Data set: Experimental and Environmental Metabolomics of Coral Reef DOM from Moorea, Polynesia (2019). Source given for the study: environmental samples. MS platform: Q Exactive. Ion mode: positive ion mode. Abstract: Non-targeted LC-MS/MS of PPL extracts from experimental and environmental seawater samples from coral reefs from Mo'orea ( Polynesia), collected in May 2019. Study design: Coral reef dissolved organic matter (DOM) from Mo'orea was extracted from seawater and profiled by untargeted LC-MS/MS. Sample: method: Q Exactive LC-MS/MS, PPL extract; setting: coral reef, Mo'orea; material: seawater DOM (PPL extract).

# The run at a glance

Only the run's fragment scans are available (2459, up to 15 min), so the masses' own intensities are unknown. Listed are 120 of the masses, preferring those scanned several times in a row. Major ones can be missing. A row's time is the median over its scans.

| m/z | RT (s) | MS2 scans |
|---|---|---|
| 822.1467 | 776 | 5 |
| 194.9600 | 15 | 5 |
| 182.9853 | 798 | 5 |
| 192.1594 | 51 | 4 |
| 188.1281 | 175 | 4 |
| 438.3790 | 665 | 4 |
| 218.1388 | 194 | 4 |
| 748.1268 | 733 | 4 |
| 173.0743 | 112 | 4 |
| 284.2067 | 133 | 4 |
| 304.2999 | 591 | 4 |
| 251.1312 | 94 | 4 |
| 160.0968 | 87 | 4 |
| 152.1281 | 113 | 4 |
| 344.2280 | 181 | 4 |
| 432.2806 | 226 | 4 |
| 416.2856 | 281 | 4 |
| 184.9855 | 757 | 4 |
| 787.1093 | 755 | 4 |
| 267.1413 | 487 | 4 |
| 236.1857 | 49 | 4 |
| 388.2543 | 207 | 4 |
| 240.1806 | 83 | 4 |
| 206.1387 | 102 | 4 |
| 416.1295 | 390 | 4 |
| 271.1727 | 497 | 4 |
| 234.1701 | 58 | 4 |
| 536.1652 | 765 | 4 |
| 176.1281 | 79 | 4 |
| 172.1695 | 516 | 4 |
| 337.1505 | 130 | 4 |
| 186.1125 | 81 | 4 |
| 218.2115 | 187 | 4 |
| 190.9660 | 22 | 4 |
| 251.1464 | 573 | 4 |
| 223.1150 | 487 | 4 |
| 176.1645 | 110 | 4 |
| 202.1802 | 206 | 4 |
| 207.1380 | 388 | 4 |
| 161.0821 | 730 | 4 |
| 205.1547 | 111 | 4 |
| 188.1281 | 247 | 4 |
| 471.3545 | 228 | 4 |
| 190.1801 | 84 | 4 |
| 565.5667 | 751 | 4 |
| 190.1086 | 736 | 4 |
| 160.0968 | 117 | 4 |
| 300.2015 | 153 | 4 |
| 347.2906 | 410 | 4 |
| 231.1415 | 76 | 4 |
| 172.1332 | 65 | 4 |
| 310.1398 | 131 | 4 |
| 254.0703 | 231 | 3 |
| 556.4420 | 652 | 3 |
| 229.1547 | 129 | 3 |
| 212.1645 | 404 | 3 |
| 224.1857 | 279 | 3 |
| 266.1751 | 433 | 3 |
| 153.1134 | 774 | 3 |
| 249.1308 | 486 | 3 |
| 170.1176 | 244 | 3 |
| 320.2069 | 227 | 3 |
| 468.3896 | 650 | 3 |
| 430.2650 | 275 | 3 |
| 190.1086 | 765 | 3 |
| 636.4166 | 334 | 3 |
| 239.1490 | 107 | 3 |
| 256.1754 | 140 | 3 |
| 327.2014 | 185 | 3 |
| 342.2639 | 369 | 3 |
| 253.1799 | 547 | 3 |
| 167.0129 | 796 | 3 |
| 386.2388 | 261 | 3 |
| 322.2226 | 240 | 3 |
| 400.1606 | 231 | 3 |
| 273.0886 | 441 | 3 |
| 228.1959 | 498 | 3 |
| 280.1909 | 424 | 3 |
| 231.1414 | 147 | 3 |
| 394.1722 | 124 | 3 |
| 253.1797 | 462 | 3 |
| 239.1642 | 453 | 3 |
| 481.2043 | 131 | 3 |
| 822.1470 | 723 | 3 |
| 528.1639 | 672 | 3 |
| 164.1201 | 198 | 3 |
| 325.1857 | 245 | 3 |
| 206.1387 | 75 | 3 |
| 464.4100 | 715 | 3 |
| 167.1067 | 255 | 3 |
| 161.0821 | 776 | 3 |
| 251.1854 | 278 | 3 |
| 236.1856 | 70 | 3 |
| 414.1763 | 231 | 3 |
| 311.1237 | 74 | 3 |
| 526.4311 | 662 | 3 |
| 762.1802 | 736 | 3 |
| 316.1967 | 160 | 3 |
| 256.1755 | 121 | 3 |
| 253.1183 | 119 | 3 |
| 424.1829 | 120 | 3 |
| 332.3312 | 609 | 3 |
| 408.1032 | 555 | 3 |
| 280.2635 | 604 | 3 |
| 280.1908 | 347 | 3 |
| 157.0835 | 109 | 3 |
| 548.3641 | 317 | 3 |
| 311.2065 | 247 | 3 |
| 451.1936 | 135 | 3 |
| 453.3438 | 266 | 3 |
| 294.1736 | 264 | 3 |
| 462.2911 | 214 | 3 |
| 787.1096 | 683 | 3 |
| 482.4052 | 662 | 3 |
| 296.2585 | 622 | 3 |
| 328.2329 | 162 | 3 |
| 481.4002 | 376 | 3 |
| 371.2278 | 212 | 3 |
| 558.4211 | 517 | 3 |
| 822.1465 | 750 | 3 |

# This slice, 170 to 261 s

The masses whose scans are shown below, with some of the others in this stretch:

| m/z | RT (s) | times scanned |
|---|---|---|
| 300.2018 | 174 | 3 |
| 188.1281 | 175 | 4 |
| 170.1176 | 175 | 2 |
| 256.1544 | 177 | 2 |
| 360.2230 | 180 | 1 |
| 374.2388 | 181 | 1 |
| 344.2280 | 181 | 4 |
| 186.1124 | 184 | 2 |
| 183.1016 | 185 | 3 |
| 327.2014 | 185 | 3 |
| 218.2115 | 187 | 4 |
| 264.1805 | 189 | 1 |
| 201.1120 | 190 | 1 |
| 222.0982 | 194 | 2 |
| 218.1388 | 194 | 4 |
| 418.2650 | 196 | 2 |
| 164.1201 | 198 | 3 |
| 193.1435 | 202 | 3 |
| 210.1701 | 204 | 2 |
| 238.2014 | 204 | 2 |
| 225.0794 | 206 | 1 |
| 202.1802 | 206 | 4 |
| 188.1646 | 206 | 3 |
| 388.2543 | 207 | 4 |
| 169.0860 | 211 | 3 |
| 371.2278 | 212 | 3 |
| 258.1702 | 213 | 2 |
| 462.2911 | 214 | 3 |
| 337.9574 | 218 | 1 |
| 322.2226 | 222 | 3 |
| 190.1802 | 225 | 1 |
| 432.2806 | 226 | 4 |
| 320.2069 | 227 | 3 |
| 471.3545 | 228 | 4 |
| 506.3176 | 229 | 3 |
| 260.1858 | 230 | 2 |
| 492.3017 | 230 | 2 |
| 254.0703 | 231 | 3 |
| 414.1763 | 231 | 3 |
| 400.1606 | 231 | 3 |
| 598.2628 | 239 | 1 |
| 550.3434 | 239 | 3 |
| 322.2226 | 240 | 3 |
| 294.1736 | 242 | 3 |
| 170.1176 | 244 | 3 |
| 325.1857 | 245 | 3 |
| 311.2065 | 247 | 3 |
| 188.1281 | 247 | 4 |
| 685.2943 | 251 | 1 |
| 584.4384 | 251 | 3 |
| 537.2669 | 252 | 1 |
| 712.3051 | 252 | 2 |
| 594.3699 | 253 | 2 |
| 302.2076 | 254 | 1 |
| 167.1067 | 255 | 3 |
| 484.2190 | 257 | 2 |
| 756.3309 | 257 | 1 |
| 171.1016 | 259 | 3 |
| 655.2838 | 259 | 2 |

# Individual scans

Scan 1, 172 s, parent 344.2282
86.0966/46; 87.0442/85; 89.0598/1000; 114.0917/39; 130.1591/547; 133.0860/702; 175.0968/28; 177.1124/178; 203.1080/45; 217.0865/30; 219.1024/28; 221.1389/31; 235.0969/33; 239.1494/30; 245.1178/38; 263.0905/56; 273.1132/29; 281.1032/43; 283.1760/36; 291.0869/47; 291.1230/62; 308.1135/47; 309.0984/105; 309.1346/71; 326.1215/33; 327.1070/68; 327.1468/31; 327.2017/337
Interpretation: The ion is C14H34NO8+.
Peak assignments:
  87.0442 C4H7O2+
  89.0598 C4H9O2+
  133.0860 C6H13O3+
  177.1124 C8H17O4+
  327.2017 C14H31O8+ (loss of NH3)

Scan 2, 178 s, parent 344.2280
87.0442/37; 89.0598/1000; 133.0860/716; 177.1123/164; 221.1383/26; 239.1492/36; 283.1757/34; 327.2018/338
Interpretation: [M+NH4]+ of C14H30O8: heptaethylene glycol, OCCOCCOCCOCCOCCOCCOCCO. Likely class: Organooxygen compounds.
Peak assignments:
  89.0598 C4H9O2+ from *CCOCCO
  133.0860 C6H13O3+ from *CCOCCOCCO
  177.1123 C8H17O4+ from *CCOCCOCCOCCO
  327.2018 C14H31O8+ (loss of NH3)
Ranked candidates for C14H30O8 [M+NH4]+:
  heptaethylene glycol, OCCOCCOCCOCCOCCOCCOCCO: 96%
  none of these: 4%

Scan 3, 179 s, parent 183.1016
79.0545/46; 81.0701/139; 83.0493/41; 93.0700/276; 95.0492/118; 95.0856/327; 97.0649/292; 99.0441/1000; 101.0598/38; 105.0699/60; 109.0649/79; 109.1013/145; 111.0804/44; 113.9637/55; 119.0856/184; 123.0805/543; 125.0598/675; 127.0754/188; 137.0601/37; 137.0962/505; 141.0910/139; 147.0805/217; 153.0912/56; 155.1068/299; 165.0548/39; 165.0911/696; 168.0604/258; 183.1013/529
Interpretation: The ion is C10H15O3+.
Peak assignments:
  79.0545 C6H7+
  81.0701 C6H9+
  83.0493 C5H7O+
  93.0700 C7H9+ (loss of C3H6O3)
  95.0492 C6H7O+ (loss of C4H8O2)
  95.0856 C7H11+ (loss of C3H4O3)
  97.0649 C6H9O+ (loss of C4H6O2)
  99.0441 C5H7O2+ (loss of C5H8O)
  105.0699 C8H9+ (loss of C2H6O3)
  109.0649 C7H9O+ (loss of C3H6O2)
  109.1013 C8H13+ (loss of C2H2O3)
  111.0804 C7H11O+ (loss of C3H4O2)
  119.0856 C9H11+ (loss of CH2O2 + H2O)
  123.0805 C8H11O+ (loss of C2H4O2)
  125.0598 C7H9O2+ (loss of C3H6O)
  127.0754 C7H11O2+ (loss of C3H4O)
  137.0962 C9H13O+ (loss of CH2O2)
  141.0910 C8H13O2+ (loss of C2H2O)
  147.0805 C10H11O+ (loss of 2 H2O)
  153.0912 C9H13O2+ (loss of CH2O)
  155.1068 C9H15O2+ (loss of CO)
  165.0911 C10H13O2+ (loss of H2O)
  183.1013 C10H15O3+ (precursor)

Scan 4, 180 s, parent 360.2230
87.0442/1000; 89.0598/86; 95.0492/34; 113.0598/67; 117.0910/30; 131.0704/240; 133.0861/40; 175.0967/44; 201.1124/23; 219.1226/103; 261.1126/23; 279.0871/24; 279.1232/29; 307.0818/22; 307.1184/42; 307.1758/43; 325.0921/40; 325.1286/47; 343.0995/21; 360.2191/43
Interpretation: The ion is C14H34NO9+. This ion alone may not settle the call.
Peak assignments:
  87.0442 C4H7O2+
  89.0598 C4H9O2+
  113.0598 C6H9O2+
  131.0704 C6H11O3+
  175.0967 C8H15O4+
  307.1758 C14H27O7+ (loss of 2 H2O + NH3)
  360.2191 C14H34NO9+ (precursor)

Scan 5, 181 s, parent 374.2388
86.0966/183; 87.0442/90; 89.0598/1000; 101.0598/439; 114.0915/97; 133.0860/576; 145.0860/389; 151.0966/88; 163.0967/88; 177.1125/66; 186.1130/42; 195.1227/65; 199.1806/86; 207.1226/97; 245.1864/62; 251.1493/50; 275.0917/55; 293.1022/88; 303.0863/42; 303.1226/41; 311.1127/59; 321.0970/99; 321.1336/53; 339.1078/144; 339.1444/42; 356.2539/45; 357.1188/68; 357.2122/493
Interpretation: Likely formula C15H32O9 ([M+NH4]+, ion C15H36NO9+). Likely class: Glycerolipids.
Peak assignments:
  87.0442 C4H7O2+
  89.0598 C4H9O2+
  101.0598 C5H9O2+
  133.0860 C6H13O3+
  145.0860 C7H13O3+
  151.0966 C6H15O4+
  163.0967 C7H15O4+
  177.1125 C8H17O4+
  186.1130 C9H16NO3+
  195.1227 C8H19O5+
  357.2122 C15H33O9+ (loss of NH3)

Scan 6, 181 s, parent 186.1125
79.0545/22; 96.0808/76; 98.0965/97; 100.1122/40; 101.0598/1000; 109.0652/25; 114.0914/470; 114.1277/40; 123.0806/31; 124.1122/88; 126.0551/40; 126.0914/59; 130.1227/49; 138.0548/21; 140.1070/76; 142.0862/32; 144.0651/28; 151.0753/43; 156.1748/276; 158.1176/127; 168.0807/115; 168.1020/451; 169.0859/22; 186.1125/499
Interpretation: The ion is C9H16NO3+.
Peak assignments:
  96.0808 C6H10N+ (loss of C3H6O3)
  98.0965 C6H12N+ (loss of C3H4O3)
  100.1122 C6H14N+ (loss of C3H2O3)
  101.0598 C5H9O2+ (loss of C4H7NO)
  114.0914 C6H12NO+ (loss of C3H4O2)
  114.1277 C7H16N+ (loss of C2O3)
  124.1122 C8H14N+ (loss of CH2O3)
  126.0551 C6H8NO2+ (loss of C3H8O)
  126.0914 C7H12NO+ (loss of C2H4O2)
  130.1227 C7H16NO+ (loss of C2O2)
  140.1070 C8H14NO+ (loss of CH2O2)
  151.0753 C9H11O2+ (loss of H2O + NH3)
  158.1176 C8H16NO2+ (loss of CO)
  168.1020 C9H14NO2+ (loss of H2O)
  186.1125 C9H16NO3+ (precursor)

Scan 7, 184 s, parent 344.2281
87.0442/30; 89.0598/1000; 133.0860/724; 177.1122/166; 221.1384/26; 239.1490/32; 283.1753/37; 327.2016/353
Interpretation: [M+NH4]+ of C14H30O8: heptaethylene glycol, OCCOCCOCCOCCOCCOCCOCCO. Likely class: Organooxygen compounds.
Peak assignments:
  89.0598 C4H9O2+ from *CCOCCO
  133.0860 C6H13O3+ from *CCOCCOCCO
  177.1122 C8H17O4+ from *CCOCCOCCOCCO
  327.2016 C14H31O8+ (loss of NH3)
Ranked candidates for C14H30O8 [M+NH4]+:
  heptaethylene glycol, OCCOCCOCCOCCOCCOCCOCCO: 96%
  none of these: 4%

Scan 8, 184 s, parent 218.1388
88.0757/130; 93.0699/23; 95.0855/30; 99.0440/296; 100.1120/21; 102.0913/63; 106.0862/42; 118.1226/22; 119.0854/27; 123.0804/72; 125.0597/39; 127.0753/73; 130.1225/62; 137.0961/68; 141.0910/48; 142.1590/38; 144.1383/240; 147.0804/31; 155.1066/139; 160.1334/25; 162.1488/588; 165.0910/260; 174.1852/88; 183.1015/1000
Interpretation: The ion is C10H20NO4+.
Peak assignments:
  99.0440 C5H7O2+
  123.0804 C8H11O+
  127.0753 C7H11O2+ (loss of C3H9NO2)
  137.0961 C9H13O+
  141.0910 C8H13O2+ (loss of C2H7NO2)
  155.1066 C9H15O2+ (loss of CH5NO2)
  162.1488 C8H20NO2+ (loss of C2O2)
  165.0910 C10H13O2+ (loss of 2 H2O + NH3)
  183.1015 C10H15O3+ (loss of H2O + NH3)

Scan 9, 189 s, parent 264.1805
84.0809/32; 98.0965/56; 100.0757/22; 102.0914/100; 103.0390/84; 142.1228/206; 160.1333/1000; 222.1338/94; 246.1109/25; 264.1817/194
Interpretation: The ion is C12H26NO5+.
Peak assignments:
  98.0965 C6H12N+
  102.0914 C5H12NO+
  103.0390 C4H7O3+
  142.1228 C8H16NO+
  160.1333 C8H18NO2+
  222.1338 C9H20NO5+ (loss of C3H6)
  264.1817 C12H26NO5+ (precursor)

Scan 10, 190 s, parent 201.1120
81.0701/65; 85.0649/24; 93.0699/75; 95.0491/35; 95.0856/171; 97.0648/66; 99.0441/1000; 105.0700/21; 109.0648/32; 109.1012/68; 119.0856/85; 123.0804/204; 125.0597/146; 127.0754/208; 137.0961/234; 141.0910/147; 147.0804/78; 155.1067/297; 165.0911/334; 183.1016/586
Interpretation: The ion is C10H17O4+.
Peak assignments:
  81.0701 C6H9+
  93.0699 C7H9+
  95.0856 C7H11+
  97.0648 C6H9O+
  99.0441 C5H7O2+
  109.1012 C8H13+ (loss of C2H4O4)
  119.0856 C9H11+
  123.0804 C8H11O+ (loss of C2H6O3)
  125.0597 C7H9O2+ (loss of C3H8O2)
  127.0754 C7H11O2+ (loss of C3H6O2)
  137.0961 C9H13O+ (loss of CH2O2 + H2O)
  141.0910 C8H13O2+ (loss of C2H4O2)
  147.0804 C10H11O+ (loss of 3 H2O)
  155.1067 C9H15O2+ (loss of CH2O2)
  165.0911 C10H13O2+ (loss of 2 H2O)
  183.1016 C10H15O3+ (loss of H2O)

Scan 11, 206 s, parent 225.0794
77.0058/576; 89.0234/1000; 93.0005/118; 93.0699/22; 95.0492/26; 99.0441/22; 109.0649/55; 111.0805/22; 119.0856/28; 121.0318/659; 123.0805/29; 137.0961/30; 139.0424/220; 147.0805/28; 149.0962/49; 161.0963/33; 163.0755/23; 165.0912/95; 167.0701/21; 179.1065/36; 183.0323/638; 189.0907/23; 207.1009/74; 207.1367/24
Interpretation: Likely formula C8H16O5S ([M+H]+, ion C8H17O5S+).
Peak assignments:
  77.0058 C2H5OS+
  89.0234 C3H5O3+
  93.0005 C2H5O2S+
  109.0649 C7H9O+
  121.0318 C4H9O2S+
  139.0424 C4H11O3S+ (loss of C4H6O2)
  183.0323 C5H11O5S+ (loss of C3H6)

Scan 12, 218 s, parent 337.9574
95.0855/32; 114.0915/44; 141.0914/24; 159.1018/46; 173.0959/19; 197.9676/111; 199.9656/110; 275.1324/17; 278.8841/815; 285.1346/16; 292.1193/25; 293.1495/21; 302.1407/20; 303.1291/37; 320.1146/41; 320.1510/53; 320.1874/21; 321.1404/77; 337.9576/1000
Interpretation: Precursor loses C3H9N to 278.8841. Small ions: 114.0915 C6H12NO+. Candidate ion formulas, none certain: C14H10BrClNO2+, score 0.19.

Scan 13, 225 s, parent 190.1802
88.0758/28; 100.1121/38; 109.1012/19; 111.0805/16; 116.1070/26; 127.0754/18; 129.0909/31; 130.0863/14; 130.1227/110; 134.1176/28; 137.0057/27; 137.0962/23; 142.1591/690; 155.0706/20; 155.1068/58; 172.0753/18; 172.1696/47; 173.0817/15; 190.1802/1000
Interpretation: Likely formula C10H23NO2 ([M+H]+, ion C10H24NO2+). Likely class: Organonitrogen compounds.
Peak assignments:
  88.0758 C4H10NO+
  100.1121 C6H14N+ (loss of C4H10O2)
  130.1227 C7H16NO+ (loss of C3H8O)
  134.1176 C6H16NO2+ (loss of C4H8)
  142.1591 C9H20N+ (loss of CH4O2)
  172.1696 C10H22NO+ (loss of H2O)
  190.1802 C10H24NO2+ (precursor)
Ranked candidates for C10H23NO2 [M+H]+:
  N-butyl-N-(2-hydroxyethyl)butan-1-amine oxide, CCCC[N+]([O-])(CCO)CCCC (in silico): 8%
  2-(dibutylamino)ethane-1,1-diol, CCCCN(CCCC)CC(O)O: 4%
  none of these: 88%

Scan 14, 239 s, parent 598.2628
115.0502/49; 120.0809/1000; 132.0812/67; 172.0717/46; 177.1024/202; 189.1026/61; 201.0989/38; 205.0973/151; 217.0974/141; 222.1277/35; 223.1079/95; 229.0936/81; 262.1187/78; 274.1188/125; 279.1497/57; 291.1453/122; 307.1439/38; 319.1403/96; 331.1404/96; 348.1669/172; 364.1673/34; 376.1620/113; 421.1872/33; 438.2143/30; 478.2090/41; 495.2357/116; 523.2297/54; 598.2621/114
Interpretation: Likely formula C28H35N7O8 ([M+H]+, ion C28H36N7O8+). Likely class: Polypeptides.
Peak assignments:
  115.0502 C4H7N2O2+
  120.0809 C8H10N+
  132.0812 C9H10N+
  172.0717 C6H10N3O3+
  177.1024 C10H13N2O+
  189.1026 C11H13N2O+
  205.0973 C11H13N2O2+
  217.0974 C12H13N2O2+
  223.1079 C11H15N2O3+
  229.0936 C8H13N4O4+
  262.1187 C13H16N3O3+
  274.1188 C14H16N3O3+
  279.1497 C18H19N2O+
  291.1453 C14H19N4O3+
  319.1403 C15H19N4O4+
  331.1404 C16H19N4O4+
  348.1669 C16H22N5O4+
  376.1620 C17H22N5O5+
  478.2090 C25H28N5O5+
  495.2357 C25H31N6O5+
  523.2297 C26H31N6O6+ (loss of C2H5NO2)
  598.2621 C28H36N7O8+ (precursor)

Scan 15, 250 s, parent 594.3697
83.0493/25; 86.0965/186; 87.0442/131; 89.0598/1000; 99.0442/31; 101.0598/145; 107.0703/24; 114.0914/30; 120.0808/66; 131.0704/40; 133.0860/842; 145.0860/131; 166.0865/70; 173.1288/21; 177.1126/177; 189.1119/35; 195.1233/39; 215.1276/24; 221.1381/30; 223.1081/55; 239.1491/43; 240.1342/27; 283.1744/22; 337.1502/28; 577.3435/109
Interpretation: Likely formula C25H52O14 ([M+NH4]+, ion C25H56NO14+). Likely class: Glycerolipids.
Peak assignments:
  87.0442 C4H7O2+
  89.0598 C4H9O2+
  101.0598 C5H9O2+
  133.0860 C6H13O3+
  145.0860 C7H13O3+
  166.0865 C9H12NO2+
  177.1126 C8H17O4+
  239.1491 C10H23O6+
  577.3435 C25H53O14+ (loss of NH3)
Ranked candidates for C25H52O14 [M+NH4]+:
  OCCOCCOCCOCCOCCOCCOCC(O)COCCOCCOCCOCCOCCO (in silico): 7%
  OCCOCCOCCOCCOCCOCCOCCOCCOCCOCCOCCOCC(O)CO (in silico): 5%
  COC(O)COCCOCCOCCOCCOCCOCCOCCOCCOCCOCCOCCO: 4%
  OCCOCCOCCOCCOCCOCCOCCOCC(O)COCCOCCOCCOCCO (in silico): 3%
  none of these: 81%

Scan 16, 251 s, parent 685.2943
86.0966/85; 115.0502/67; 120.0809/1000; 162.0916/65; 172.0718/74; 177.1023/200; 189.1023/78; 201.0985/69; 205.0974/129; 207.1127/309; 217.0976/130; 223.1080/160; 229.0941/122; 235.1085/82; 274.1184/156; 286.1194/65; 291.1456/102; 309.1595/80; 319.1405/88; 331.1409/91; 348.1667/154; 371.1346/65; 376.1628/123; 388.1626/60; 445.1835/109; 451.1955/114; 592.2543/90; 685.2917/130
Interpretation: Likely formula C31H40N8O10 ([M+H]+, ion C31H41N8O10+). Likely class: Polypeptides.
Peak assignments:
  86.0966 C5H12N+
  115.0502 C4H7N2O2+
  120.0809 C8H10N+
  162.0916 C10H12NO+
  172.0718 C6H10N3O3+
  177.1023 C10H13N2O+
  189.1023 C11H13N2O+
  201.0985 C7H13N4O3+
  205.0974 C11H13N2O2+
  207.1127 C11H15N2O2+
  217.0976 C12H13N2O2+
  223.1080 C11H15N2O3+
  235.1085 C12H15N2O3+
  274.1184 C14H16N3O3+
  286.1194 C15H16N3O3+
  291.1456 C14H19N4O3+
  309.1595 C19H21N2O2+
  319.1405 C15H19N4O4+
  348.1667 C16H22N5O4+
  388.1626 C18H22N5O5+
  445.1835 C20H25N6O6+
  451.1955 C23H31O9+
  685.2917 C31H41N8O10+ (precursor)

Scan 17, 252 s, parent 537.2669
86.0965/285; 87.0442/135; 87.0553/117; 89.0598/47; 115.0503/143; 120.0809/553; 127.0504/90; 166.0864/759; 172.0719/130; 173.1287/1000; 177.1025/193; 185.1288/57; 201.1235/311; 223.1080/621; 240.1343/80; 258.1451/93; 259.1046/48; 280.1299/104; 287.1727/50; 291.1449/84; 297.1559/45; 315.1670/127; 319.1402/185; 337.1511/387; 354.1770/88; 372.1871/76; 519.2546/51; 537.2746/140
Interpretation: Candidate ion formulas, none certain: C24H37N6O8+, score 0.56. The first would be C24H36N6O8 as [M+H]+. Under C24H37N6O8+: fragment formulas: 372.1871 C15H26N5O6+, 354.1770 C15H24N5O5+, 337.1511 C15H21N4O5+, 319.1402 C15H19N4O4+, 315.1670 C13H23N4O5+, 297.1559 C13H21N4O4+, 280.1299 C13H18N3O4+, 259.1046 C9H15N4O5+, 258.1451 C11H20N3O4+, 240.1343 C11H18N3O3+, 223.1080 C11H15N2O3+, 201.1235 C9H17N2O3+, 185.1288 C9H17N2O2+, 177.1025 C10H13N2O+, 173.1287 C8H17N2O2+, 172.0719 C6H10N3O3+, 166.0864 C9H12NO2+, 127.0504 C5H7N2O2+, 120.0809 C8H10N+, 115.0503 C4H7N2O2+, 89.0598 C4H9O2+, 87.0553 C3H7N2O+, 87.0442 C4H7O2+, 86.0965 C5H12N+.

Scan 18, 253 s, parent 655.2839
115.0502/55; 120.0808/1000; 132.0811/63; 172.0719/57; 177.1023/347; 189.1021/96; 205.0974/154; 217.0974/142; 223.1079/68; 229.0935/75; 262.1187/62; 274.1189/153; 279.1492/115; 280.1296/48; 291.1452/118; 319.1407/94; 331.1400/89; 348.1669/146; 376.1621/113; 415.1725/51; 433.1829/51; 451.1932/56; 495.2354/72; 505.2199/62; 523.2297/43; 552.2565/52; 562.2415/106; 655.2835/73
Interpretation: Likely formula C30H38N8O9 ([M+H]+, ion C30H39N8O9+). Likely class: Polypeptides.
Peak assignments:
  115.0502 C4H7N2O2+
  120.0808 C8H10N+
  132.0811 C9H10N+
  172.0719 C6H10N3O3+
  177.1023 C10H13N2O+
  189.1021 C11H13N2O+
  205.0974 C11H13N2O2+
  217.0974 C12H13N2O2+
  223.1079 C11H15N2O3+
  229.0935 C8H13N4O4+
  262.1187 C13H16N3O3+
  274.1189 C14H16N3O3+
  279.1492 C18H19N2O+
  280.1296 C13H18N3O4+
  291.1452 C14H19N4O3+
  331.1400 C16H19N4O4+
  348.1669 C16H22N5O4+
  376.1621 C17H22N5O5+
  433.1829 C19H25N6O6+
  451.1932 C19H27N6O7+
  505.2199 C26H29N6O5+
  523.2297 C26H31N6O6+
  552.2565 C27H34N7O6+
  562.2415 C28H32N7O6+ (loss of C2H7NO3)
  655.2835 C30H39N8O9+ (precursor)

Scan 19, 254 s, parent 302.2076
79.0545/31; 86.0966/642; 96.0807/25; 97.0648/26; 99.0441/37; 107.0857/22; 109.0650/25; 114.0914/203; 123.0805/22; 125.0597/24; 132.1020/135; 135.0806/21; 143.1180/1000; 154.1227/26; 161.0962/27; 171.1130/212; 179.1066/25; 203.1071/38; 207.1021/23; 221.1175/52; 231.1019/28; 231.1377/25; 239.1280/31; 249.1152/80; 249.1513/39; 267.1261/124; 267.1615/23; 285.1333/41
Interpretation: Tentative composition C14H28N3O4+.
Peak assignments:
  86.0966 C5H12N+
  114.0914 C6H12NO+
  132.1020 C6H14NO2+
  143.1180 C7H15N2O+
  171.1130 C8H15N2O2+

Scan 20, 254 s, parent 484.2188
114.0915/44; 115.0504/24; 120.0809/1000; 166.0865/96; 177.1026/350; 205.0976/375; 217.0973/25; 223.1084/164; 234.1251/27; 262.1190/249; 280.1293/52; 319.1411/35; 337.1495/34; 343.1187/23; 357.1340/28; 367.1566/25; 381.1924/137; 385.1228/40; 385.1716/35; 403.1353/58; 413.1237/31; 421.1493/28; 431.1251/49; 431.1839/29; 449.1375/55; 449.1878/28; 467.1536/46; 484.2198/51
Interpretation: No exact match. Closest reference: PheGlyGlyPhe, NC(Cc1ccccc1)C(=O)NCC(=O)NCC(=O)NC(Cc1ccccc1)C(=O)O ([M+H]+ 427.1976), shifted by +57.0215 (+C2H3NO). That gives C24H29N5O6 ([M+H]+). The link is tentative.
Peak assignments:
  115.0504 C4H7N2O2+
  120.0809 C8H10N+
  166.0865 C9H12NO2+
  177.1026 C10H13N2O+
  205.0976 C11H13N2O2+
  217.0973 C12H13N2O2+
  223.1084 C11H15N2O3+
  262.1190 C13H16N3O3+
  280.1293 C13H18N3O4+
  319.1411 C15H19N4O4+
  381.1924 C21H25N4O3+
  484.2198 C24H30N5O6+ (precursor)

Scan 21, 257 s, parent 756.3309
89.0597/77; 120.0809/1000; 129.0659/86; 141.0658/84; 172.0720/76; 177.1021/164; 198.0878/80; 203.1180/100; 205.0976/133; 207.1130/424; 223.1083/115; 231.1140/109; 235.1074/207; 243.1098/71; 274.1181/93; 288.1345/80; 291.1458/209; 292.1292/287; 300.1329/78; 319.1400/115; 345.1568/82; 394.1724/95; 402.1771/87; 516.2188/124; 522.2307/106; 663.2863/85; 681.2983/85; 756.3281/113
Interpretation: Tentative composition C34H46N9O11+.
Peak assignments:
  89.0597 C4H9O2+
  120.0809 C8H10N+
  129.0659 C5H9N2O2+
  141.0658 C6H9N2O2+
  172.0720 C6H10N3O3+
  177.1021 C10H13N2O+
  198.0878 C8H12N3O3+
  203.1180 C12H15N2O+
  205.0976 C11H13N2O2+
  207.1130 C11H15N2O2+
  223.1083 C11H15N2O3+
  235.1074 C12H15N2O3+
  274.1181 C14H16N3O3+
  288.1345 C15H18N3O3+
  291.1458 C14H19N4O3+
  292.1292 C14H18N3O4+
  319.1400 C15H19N4O4+
  394.1724 C17H24N5O6+
  516.2188 C22H34N3O11+
  522.2307 C22H32N7O8+
  681.2983 C32H41N8O9+ (loss of C2H5NO2)
  756.3281 C34H46N9O11+ (precursor)

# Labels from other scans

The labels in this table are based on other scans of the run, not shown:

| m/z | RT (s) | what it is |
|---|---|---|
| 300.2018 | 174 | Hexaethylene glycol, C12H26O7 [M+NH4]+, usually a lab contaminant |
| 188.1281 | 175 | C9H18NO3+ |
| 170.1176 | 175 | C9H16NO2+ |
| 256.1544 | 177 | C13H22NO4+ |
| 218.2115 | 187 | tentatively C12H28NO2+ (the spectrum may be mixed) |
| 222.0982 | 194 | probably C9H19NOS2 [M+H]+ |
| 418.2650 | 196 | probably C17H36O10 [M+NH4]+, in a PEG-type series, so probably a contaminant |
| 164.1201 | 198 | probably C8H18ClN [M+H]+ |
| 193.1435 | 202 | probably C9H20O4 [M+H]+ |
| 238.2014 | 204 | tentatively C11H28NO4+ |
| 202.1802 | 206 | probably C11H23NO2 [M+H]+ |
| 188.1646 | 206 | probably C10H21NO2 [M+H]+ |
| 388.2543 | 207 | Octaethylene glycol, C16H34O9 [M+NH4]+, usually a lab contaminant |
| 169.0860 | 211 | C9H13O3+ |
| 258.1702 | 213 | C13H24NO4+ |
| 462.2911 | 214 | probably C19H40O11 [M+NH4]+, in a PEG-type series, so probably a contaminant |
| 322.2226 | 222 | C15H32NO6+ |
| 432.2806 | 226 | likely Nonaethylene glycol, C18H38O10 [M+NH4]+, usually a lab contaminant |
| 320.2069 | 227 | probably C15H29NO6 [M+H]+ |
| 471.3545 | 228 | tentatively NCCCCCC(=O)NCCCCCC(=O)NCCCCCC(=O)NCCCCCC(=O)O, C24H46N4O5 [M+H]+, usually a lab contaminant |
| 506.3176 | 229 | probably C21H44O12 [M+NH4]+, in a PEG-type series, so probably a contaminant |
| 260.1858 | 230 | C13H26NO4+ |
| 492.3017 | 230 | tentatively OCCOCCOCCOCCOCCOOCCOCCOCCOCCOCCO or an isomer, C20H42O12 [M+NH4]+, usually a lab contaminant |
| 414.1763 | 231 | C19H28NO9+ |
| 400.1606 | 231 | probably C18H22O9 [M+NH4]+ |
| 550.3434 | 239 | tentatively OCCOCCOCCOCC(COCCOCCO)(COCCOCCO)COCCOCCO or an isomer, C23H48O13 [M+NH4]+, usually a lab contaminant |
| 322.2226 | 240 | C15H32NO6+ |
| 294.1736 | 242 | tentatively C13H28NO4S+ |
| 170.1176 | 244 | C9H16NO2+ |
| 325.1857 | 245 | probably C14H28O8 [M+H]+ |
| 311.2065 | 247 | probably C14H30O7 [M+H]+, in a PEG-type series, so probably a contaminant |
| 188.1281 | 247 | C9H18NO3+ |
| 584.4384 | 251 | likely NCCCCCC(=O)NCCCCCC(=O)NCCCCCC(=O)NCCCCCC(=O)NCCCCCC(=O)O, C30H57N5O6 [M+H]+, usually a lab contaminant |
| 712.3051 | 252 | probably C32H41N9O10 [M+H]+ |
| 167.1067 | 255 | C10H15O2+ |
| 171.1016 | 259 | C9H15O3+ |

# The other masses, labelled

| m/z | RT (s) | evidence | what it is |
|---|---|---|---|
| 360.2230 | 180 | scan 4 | probably C14H34NO9+, in a PEG-type series, so probably a contaminant |
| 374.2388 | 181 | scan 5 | probably C15H32O9 [M+NH4]+, in a PEG-type series, so probably a contaminant |
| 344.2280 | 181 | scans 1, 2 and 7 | heptaethylene glycol, C14H30O8 [M+NH4]+, usually a lab contaminant |
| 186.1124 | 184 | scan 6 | C9H16NO3+ |
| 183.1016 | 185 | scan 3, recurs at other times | C10H15O3+ (perhaps background, or a peak's tail) |
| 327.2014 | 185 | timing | probably [M+H]+ of the molecule that gives 344.2280 (heptaethylene glycol), usually a lab contaminant |
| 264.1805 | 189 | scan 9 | C12H26NO5+ |
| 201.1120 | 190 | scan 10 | C10H17O4+ |
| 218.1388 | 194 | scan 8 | C10H20NO4+ |
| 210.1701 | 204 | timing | probably [M+NH4]+ of the molecule that gives 193.1435 (C9H20O4) |
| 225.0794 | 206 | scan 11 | probably C8H16O5S [M+H]+ |
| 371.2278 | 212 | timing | probably [M+H]+ of the molecule that gives 388.2543 (Octaethylene glycol), usually a lab contaminant |
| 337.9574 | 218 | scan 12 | unlabelled |
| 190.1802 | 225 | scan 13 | probably C10H23NO2 [M+H]+ |
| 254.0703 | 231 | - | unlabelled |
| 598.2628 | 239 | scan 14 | probably C28H35N7O8 [M+H]+ |
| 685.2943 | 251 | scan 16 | probably C31H40N8O10 [M+H]+ |
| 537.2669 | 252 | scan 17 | unlabelled |
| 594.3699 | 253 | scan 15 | probably C25H52O14 [M+NH4]+, in a PEG-type series, so probably a contaminant |
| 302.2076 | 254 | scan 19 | tentatively C14H28N3O4+ |
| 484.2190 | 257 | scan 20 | probably C24H29N5O6 [M+H]+ |
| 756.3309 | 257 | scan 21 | tentatively C34H46N9O11+ |
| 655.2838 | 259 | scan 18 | probably C30H38N8O9 [M+H]+ |

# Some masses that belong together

- At 181 s, 2 masses probably come from one molecule, heptaethylene glycol (C14H30O8), usually a lab contaminant: 344.2280 [M+NH4]+ and 327.2014 [M+H]+.
- At 202 s, 2 masses probably come from one molecule, C9H20O4: 193.1435 [M+H]+ and 210.1701 [M+NH4]+.
- At 207 s, 2 masses probably come from one molecule, Octaethylene glycol (C16H34O9), usually a lab contaminant: 388.2543 [M+NH4]+ and 371.2278 [M+H]+.